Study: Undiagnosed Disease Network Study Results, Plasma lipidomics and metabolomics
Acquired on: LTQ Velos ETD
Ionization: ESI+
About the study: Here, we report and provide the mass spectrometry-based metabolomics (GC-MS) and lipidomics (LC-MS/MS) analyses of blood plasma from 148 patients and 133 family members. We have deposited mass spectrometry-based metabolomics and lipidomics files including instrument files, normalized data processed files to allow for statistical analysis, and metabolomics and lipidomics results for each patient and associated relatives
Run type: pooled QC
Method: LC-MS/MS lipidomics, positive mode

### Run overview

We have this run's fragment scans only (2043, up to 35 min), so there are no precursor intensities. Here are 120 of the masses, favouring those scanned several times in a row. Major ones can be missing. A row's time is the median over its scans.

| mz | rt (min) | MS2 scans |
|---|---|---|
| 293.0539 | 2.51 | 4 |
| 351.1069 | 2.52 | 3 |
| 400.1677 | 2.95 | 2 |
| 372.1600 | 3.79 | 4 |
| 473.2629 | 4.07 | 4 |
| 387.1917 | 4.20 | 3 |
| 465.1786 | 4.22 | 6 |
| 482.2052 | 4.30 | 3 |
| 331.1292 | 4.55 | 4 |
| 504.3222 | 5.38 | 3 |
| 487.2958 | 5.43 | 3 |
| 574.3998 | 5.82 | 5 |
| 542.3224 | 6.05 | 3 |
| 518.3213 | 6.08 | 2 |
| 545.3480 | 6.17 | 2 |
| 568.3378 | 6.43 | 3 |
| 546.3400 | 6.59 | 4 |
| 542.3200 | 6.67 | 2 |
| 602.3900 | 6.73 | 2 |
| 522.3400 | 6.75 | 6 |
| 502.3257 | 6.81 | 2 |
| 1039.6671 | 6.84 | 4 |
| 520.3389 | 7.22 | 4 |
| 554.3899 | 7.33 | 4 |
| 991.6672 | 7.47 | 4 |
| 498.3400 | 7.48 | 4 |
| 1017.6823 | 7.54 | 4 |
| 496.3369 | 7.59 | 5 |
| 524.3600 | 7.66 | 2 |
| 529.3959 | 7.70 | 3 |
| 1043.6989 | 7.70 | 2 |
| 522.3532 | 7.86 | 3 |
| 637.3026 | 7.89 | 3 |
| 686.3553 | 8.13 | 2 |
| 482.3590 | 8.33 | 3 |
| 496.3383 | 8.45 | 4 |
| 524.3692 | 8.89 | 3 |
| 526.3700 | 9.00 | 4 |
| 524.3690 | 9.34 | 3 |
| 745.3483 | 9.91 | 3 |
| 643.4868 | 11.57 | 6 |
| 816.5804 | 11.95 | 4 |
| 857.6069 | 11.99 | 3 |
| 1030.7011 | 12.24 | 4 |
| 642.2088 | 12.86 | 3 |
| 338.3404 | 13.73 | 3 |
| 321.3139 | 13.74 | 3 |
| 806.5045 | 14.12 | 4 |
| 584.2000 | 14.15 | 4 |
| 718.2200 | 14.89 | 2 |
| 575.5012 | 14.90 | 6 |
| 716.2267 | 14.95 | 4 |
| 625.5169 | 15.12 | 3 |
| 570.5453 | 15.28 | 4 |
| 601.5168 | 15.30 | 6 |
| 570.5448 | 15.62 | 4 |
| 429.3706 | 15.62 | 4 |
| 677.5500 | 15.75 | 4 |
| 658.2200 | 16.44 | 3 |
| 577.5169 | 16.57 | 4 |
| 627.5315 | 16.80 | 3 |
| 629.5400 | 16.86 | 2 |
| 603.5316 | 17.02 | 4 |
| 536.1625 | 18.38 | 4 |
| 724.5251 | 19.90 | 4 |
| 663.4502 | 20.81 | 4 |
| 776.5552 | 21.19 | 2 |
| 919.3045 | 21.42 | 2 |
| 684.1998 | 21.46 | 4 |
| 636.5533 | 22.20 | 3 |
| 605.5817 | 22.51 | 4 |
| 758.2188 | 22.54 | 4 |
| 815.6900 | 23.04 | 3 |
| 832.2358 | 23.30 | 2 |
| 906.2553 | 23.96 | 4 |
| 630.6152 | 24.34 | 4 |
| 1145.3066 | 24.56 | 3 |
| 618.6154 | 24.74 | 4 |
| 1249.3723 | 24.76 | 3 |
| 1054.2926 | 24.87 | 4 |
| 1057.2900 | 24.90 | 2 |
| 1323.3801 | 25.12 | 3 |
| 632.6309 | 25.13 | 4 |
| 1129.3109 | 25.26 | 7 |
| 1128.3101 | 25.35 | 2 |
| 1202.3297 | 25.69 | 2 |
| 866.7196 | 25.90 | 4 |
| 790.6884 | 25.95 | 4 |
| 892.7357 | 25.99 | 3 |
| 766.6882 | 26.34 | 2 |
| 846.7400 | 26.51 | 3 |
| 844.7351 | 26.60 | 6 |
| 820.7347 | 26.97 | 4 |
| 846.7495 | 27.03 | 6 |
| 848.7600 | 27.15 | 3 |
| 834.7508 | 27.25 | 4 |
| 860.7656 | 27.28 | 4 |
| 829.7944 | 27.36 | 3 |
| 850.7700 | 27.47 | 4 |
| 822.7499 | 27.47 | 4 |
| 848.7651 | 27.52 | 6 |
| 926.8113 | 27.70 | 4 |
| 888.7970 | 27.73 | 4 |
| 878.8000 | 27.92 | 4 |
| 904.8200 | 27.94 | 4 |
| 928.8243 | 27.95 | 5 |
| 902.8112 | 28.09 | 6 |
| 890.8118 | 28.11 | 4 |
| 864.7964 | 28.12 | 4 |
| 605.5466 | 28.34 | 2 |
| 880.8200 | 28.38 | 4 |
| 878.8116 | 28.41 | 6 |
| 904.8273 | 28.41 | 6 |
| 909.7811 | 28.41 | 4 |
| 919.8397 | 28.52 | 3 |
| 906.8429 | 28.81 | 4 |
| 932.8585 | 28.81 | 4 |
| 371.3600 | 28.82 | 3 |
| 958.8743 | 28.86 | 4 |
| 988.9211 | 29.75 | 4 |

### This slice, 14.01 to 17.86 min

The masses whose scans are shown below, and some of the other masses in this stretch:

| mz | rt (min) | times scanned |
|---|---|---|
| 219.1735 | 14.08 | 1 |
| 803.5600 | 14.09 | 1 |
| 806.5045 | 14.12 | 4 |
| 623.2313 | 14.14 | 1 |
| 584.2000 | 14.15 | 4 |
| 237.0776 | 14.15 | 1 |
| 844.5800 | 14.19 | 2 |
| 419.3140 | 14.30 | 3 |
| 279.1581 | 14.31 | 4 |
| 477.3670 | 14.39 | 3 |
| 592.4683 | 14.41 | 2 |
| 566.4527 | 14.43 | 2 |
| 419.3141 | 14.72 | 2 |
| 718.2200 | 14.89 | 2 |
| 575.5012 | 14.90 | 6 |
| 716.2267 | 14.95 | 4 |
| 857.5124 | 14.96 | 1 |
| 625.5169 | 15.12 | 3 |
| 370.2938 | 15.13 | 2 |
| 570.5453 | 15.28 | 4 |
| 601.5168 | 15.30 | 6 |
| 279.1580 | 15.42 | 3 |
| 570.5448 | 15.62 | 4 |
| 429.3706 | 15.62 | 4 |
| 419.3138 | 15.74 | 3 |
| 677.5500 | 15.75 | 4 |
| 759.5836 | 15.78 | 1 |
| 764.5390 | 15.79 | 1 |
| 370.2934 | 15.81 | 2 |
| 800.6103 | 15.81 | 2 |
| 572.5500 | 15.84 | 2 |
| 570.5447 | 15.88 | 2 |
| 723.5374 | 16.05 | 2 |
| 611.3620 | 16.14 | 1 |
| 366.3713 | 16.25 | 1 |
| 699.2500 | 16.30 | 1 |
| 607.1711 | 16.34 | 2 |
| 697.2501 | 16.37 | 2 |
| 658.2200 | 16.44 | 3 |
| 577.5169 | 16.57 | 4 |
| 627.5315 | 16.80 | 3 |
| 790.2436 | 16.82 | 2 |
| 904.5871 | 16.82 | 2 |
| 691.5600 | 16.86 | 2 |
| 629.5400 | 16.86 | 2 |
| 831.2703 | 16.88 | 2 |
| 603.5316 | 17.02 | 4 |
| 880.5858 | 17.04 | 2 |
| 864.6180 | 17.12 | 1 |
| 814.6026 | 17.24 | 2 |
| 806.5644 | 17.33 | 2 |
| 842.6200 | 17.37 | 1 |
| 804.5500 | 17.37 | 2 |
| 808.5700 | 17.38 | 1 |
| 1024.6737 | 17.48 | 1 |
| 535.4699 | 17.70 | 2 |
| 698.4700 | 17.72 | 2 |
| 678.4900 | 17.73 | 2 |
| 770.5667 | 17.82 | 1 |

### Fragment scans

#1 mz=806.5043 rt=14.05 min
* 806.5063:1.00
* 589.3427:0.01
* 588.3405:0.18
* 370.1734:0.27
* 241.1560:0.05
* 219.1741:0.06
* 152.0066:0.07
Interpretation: [M+Na]+ of C48H69N3O6; a weak lead is CC(C)Cc1cc(Cn2c(=O)n(Cc3cc(CC(C)C)c(O)c(C(C)(C)C)c3)c(=O)n(Cc3cc(CC(C)C)c(O)c(C(C)(C)C)c3)c2=O)cc(C(C)(C)C)c1O or something close to it. Class: Benzene and substituted derivatives.
Peak formulas, by exact mass:
152.0066 C3H3N3NaO3+
219.1741 C15H23O+
241.1560 C15H22NaO+
806.5063 C48H69N3NaO6+ (precursor)

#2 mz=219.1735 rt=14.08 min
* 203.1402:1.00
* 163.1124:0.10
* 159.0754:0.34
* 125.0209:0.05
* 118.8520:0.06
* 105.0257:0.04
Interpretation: Ion formula probably C15H23O+. A better scan would help confirm this. Much of the strong signal is not assigned to this ion.

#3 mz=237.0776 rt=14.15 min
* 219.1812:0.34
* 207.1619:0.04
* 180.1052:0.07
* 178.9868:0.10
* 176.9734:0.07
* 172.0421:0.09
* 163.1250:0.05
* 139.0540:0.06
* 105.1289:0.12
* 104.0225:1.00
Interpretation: Ion formula probably C12H14ClN2O+. A better scan would help confirm this. Much of the strong signal is not assigned to this ion.

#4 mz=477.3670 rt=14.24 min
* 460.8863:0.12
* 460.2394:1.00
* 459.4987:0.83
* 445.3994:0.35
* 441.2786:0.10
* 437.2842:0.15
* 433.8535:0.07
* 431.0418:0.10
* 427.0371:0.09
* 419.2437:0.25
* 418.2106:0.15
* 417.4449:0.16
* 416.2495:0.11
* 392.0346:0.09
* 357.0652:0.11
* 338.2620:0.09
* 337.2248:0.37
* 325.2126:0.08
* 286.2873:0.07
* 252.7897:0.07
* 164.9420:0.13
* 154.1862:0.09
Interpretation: Ion formula probably C28H49N2O4+. A better scan would help confirm this. Much of the strong signal is not assigned to this ion.

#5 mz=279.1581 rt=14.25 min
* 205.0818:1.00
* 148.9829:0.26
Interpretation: Ion formula probably C16H23O4+. Much of the strong signal is not assigned to this ion.

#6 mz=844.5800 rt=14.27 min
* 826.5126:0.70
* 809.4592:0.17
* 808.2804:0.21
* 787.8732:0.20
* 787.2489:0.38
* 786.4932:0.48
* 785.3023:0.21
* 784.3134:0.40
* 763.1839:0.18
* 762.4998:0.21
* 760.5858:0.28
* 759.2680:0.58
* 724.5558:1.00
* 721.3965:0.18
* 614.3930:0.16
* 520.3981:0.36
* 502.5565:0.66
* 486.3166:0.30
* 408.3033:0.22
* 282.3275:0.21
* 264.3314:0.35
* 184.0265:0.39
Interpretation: Ion formula probably C49H83NO8P+.

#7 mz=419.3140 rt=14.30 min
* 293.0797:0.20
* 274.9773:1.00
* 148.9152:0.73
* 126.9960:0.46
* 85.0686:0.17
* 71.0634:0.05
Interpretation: Ion formula probably C26H43O4+. A better scan would help confirm this. Much of the strong signal is not assigned to this ion.

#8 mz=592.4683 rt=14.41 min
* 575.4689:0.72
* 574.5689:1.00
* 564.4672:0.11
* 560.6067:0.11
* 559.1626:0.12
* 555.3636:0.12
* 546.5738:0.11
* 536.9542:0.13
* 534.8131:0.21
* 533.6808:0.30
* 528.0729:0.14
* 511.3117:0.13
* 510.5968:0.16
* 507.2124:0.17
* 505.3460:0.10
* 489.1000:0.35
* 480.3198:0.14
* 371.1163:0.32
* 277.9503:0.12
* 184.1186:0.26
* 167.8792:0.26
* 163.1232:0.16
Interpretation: Composition C32H67NO6P+; not identified further. A better scan would help confirm this.

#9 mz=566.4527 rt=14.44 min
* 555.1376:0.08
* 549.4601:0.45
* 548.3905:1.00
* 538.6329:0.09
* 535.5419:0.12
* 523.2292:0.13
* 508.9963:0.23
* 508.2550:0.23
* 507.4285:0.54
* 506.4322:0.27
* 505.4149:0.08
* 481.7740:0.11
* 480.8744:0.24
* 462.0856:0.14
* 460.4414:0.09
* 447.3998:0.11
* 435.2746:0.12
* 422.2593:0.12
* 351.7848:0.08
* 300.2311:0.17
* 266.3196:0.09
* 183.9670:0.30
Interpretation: Composition C30H65NO6P+; not identified further. A better scan would help confirm this. Much of the strong signal is not assigned to this ion.

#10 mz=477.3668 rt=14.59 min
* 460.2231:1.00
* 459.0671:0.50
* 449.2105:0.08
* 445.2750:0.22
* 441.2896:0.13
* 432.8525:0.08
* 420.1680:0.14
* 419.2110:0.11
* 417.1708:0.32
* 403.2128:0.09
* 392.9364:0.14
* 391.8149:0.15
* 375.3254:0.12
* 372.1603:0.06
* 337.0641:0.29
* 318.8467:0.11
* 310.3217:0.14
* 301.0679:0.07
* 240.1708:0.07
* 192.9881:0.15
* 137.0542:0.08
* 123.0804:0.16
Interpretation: Ion formula probably C28H49N2O4+. A better scan would help confirm this. Much of the strong signal is not assigned to this ion.

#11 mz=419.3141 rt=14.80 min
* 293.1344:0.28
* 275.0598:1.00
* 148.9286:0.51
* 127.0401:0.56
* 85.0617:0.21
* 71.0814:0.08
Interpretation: Ion formula probably C26H43O4+. A better scan would help confirm this. Much of the strong signal is not assigned to this ion.

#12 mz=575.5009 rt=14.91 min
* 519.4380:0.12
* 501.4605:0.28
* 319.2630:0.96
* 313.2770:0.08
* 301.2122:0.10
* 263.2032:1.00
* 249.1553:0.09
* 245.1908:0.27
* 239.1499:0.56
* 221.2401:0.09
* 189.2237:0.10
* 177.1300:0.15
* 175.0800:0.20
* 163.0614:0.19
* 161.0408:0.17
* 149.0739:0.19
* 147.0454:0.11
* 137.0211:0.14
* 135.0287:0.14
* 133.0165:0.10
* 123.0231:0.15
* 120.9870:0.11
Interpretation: Ion formula probably C37H67O4+. A better scan would help confirm this.

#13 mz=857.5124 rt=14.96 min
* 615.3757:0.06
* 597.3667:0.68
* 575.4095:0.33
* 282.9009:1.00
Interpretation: Composition C43H79NaO13P+; not identified further. A better scan would help confirm this.

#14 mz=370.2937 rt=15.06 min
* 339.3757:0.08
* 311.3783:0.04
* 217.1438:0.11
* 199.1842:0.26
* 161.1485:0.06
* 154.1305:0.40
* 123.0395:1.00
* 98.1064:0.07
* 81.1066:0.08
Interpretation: Ion formula probably C21H40NO4+.

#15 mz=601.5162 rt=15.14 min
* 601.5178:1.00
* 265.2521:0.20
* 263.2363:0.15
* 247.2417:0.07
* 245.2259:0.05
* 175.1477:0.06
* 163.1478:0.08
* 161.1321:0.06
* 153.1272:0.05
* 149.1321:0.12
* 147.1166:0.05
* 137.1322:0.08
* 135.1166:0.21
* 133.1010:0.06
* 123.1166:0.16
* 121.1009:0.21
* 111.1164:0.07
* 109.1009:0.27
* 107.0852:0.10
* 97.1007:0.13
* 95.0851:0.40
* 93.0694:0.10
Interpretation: C39H69O4+; most likely C39H70O5 as [M+H-H2O]+. No structure assigned.
Peak formulas, by exact mass:
93.0694 C7H9+
95.0851 C7H11+
97.1007 C7H13+
107.0852 C8H11+
109.1009 C8H13+
111.1164 C8H15+
121.1009 C9H13+
123.1166 C9H15+
133.1010 C10H13+
135.1166 C10H15+
137.1322 C10H17+
147.1166 C11H15+
149.1321 C11H17+
153.1272 C10H17O+
161.1321 C12H17+
163.1478 C12H19+
175.1477 C13H19+
245.2259 C18H29+
247.2417 C18H31+
263.2363 C18H31O+
265.2521 C18H33O+
601.5178 C39H69O4+ (precursor)

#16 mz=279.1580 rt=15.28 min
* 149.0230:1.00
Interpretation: C16H23O4+; most likely C16H22O4 as [M+H]+. No structure assigned. Class: Benzene and substituted derivatives.
Possible structures for C16H22O4 [M+H]+ (probability):
29% Dibutyl phthalate, CCCCOC(=O)c1ccccc1C(=O)OCCCC
7% Diisobutyl phthalate, CC(C)COC(=O)c1ccccc1C(=O)OCC(C)C
7% Octyl hydrogen phthalate, CCCCCCCCOC(=O)c1ccccc1C(=O)O
57% none of these
Peak formulas, by exact mass:
149.0230 C8H5O3+ (C8H18O lost)

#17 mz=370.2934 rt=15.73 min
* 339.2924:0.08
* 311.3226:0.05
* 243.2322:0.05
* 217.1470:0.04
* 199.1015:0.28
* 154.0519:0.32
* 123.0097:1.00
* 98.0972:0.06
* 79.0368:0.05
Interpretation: Ion formula probably C21H40NO4+. Much of the strong signal is not assigned to this ion.

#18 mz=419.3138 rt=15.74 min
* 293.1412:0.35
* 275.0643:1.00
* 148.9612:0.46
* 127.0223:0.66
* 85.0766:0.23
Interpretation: Composition C26H43O4+; not identified further. A better scan would help confirm this. Much of the strong signal is not assigned to this ion.

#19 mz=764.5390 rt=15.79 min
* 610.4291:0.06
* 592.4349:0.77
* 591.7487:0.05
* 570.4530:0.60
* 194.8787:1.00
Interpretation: Ion formula probably C40H79NO10P+. A better scan would help confirm this.
Peak formulas, by exact mass:
592.4349 C31H63NO7P+ (C9H16O3 lost)

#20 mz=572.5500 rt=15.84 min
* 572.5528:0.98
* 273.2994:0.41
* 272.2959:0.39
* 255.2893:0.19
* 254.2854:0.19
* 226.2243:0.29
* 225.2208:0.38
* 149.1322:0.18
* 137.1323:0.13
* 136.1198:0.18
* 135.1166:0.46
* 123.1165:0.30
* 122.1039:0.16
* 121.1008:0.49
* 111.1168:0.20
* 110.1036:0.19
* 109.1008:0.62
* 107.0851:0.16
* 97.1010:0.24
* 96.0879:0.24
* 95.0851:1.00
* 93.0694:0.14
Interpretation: By mass alone: 149.1322 C11H17+, 137.1323 C10H17+, 135.1166 C10H15+, 123.1165 C9H15+, 121.1008 C9H13+, 111.1168 C8H15+, 109.1008 C8H13+, 107.0851 C8H11+, 97.1010 C7H13+, 95.0851 C7H11+, 93.0694 C7H9+.

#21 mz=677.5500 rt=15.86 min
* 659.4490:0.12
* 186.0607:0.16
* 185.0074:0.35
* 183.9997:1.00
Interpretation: Reads as inorganic or metal-containing ion. A better scan would help confirm this.

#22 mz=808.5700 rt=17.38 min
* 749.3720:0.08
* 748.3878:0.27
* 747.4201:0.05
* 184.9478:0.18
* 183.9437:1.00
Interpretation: Ion formula probably C46H81NO8P+. The selected precursor is its M+2 isotope peak.

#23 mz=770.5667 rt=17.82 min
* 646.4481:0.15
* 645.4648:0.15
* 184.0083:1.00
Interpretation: Ion formula probably C43H81NO8P+.

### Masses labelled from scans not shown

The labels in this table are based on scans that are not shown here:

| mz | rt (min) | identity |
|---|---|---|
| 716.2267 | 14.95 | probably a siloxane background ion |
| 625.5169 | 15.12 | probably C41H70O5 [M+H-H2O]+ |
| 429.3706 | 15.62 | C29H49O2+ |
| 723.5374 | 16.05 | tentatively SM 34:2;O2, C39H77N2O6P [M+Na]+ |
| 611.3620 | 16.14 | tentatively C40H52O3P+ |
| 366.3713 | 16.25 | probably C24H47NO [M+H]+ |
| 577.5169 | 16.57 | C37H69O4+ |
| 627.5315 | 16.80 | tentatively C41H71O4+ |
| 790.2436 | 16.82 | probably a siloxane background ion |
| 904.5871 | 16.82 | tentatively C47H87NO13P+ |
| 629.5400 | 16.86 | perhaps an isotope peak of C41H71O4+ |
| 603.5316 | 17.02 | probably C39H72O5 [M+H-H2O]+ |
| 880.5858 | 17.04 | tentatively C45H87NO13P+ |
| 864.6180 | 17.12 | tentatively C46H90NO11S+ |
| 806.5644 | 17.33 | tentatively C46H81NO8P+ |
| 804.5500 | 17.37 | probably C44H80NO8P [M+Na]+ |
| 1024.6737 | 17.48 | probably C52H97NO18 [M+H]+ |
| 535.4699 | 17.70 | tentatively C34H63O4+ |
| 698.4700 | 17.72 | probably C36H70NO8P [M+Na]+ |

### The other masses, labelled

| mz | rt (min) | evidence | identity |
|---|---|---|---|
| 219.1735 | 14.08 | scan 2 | tentatively C15H23O+ (the spectrum may be mixed) |
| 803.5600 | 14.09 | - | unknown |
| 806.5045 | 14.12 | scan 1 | tentatively CC(C)Cc1cc(Cn2c(=O)n(Cc3cc(CC(C)C)c(O)c(C(C)(C)C)c3)c(=O)n(Cc3cc(CC(C)C)c(O)c(C(C)(C)C)c3)c2=O)cc(C(C)(C)C)c1O or an isomer, C48H69N3O6 [M+Na]+, usually a lab contaminant |
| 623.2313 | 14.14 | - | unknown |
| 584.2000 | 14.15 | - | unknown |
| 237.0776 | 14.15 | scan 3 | tentatively C12H14ClN2O+ (the spectrum may be mixed) |
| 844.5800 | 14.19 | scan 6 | tentatively C49H83NO8P+ |
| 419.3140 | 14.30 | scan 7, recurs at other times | tentatively C26H43O4+ (the spectrum may be mixed) (perhaps background, or a peak's tail) |
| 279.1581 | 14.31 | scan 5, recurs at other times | tentatively C16H23O4+ (the spectrum may be mixed) (perhaps background, or a peak's tail) |
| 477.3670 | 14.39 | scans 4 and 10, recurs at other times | tentatively C28H49N2O4+ (the spectrum may be mixed) (perhaps background, or a peak's tail) |
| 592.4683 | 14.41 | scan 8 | probably C32H67NO6P+ |
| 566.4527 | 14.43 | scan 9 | probably C30H65NO6P+ (the spectrum may be mixed) |
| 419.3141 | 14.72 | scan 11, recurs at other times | tentatively C26H43O4+ (the spectrum may be mixed) (perhaps background, or a peak's tail) |
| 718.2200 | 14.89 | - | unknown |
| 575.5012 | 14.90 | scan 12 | tentatively C37H67O4+ |
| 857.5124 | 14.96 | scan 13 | probably C43H79NaO13P+ |
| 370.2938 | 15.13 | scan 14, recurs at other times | tentatively C21H40NO4+ (perhaps background, or a peak's tail) |
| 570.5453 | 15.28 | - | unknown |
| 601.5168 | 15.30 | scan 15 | probably C39H70O5 [M+H-H2O]+ |
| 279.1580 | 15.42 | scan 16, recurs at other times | probably C16H22O4 [M+H]+ (perhaps background, or a peak's tail) |
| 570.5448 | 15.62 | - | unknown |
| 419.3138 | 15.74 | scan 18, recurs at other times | probably C26H43O4+ (the spectrum may be mixed) (perhaps background, or a peak's tail) |
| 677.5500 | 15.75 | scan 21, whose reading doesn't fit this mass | unknown |
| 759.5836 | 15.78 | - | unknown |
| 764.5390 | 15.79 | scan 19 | tentatively C40H79NO10P+ |
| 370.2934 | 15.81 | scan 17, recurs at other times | tentatively C21H40NO4+ (the spectrum may be mixed) (perhaps background, or a peak's tail) |
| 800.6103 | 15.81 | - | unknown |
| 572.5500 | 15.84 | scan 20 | unknown |
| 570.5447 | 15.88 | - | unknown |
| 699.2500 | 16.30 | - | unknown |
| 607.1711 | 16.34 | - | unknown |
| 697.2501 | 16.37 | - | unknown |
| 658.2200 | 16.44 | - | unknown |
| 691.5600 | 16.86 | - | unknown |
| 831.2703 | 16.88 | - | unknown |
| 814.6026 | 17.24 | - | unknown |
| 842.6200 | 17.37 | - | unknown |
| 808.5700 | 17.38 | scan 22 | perhaps an isotope peak of C46H81NO8P+ |
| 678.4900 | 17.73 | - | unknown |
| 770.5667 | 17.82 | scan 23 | tentatively C43H81NO8P+ |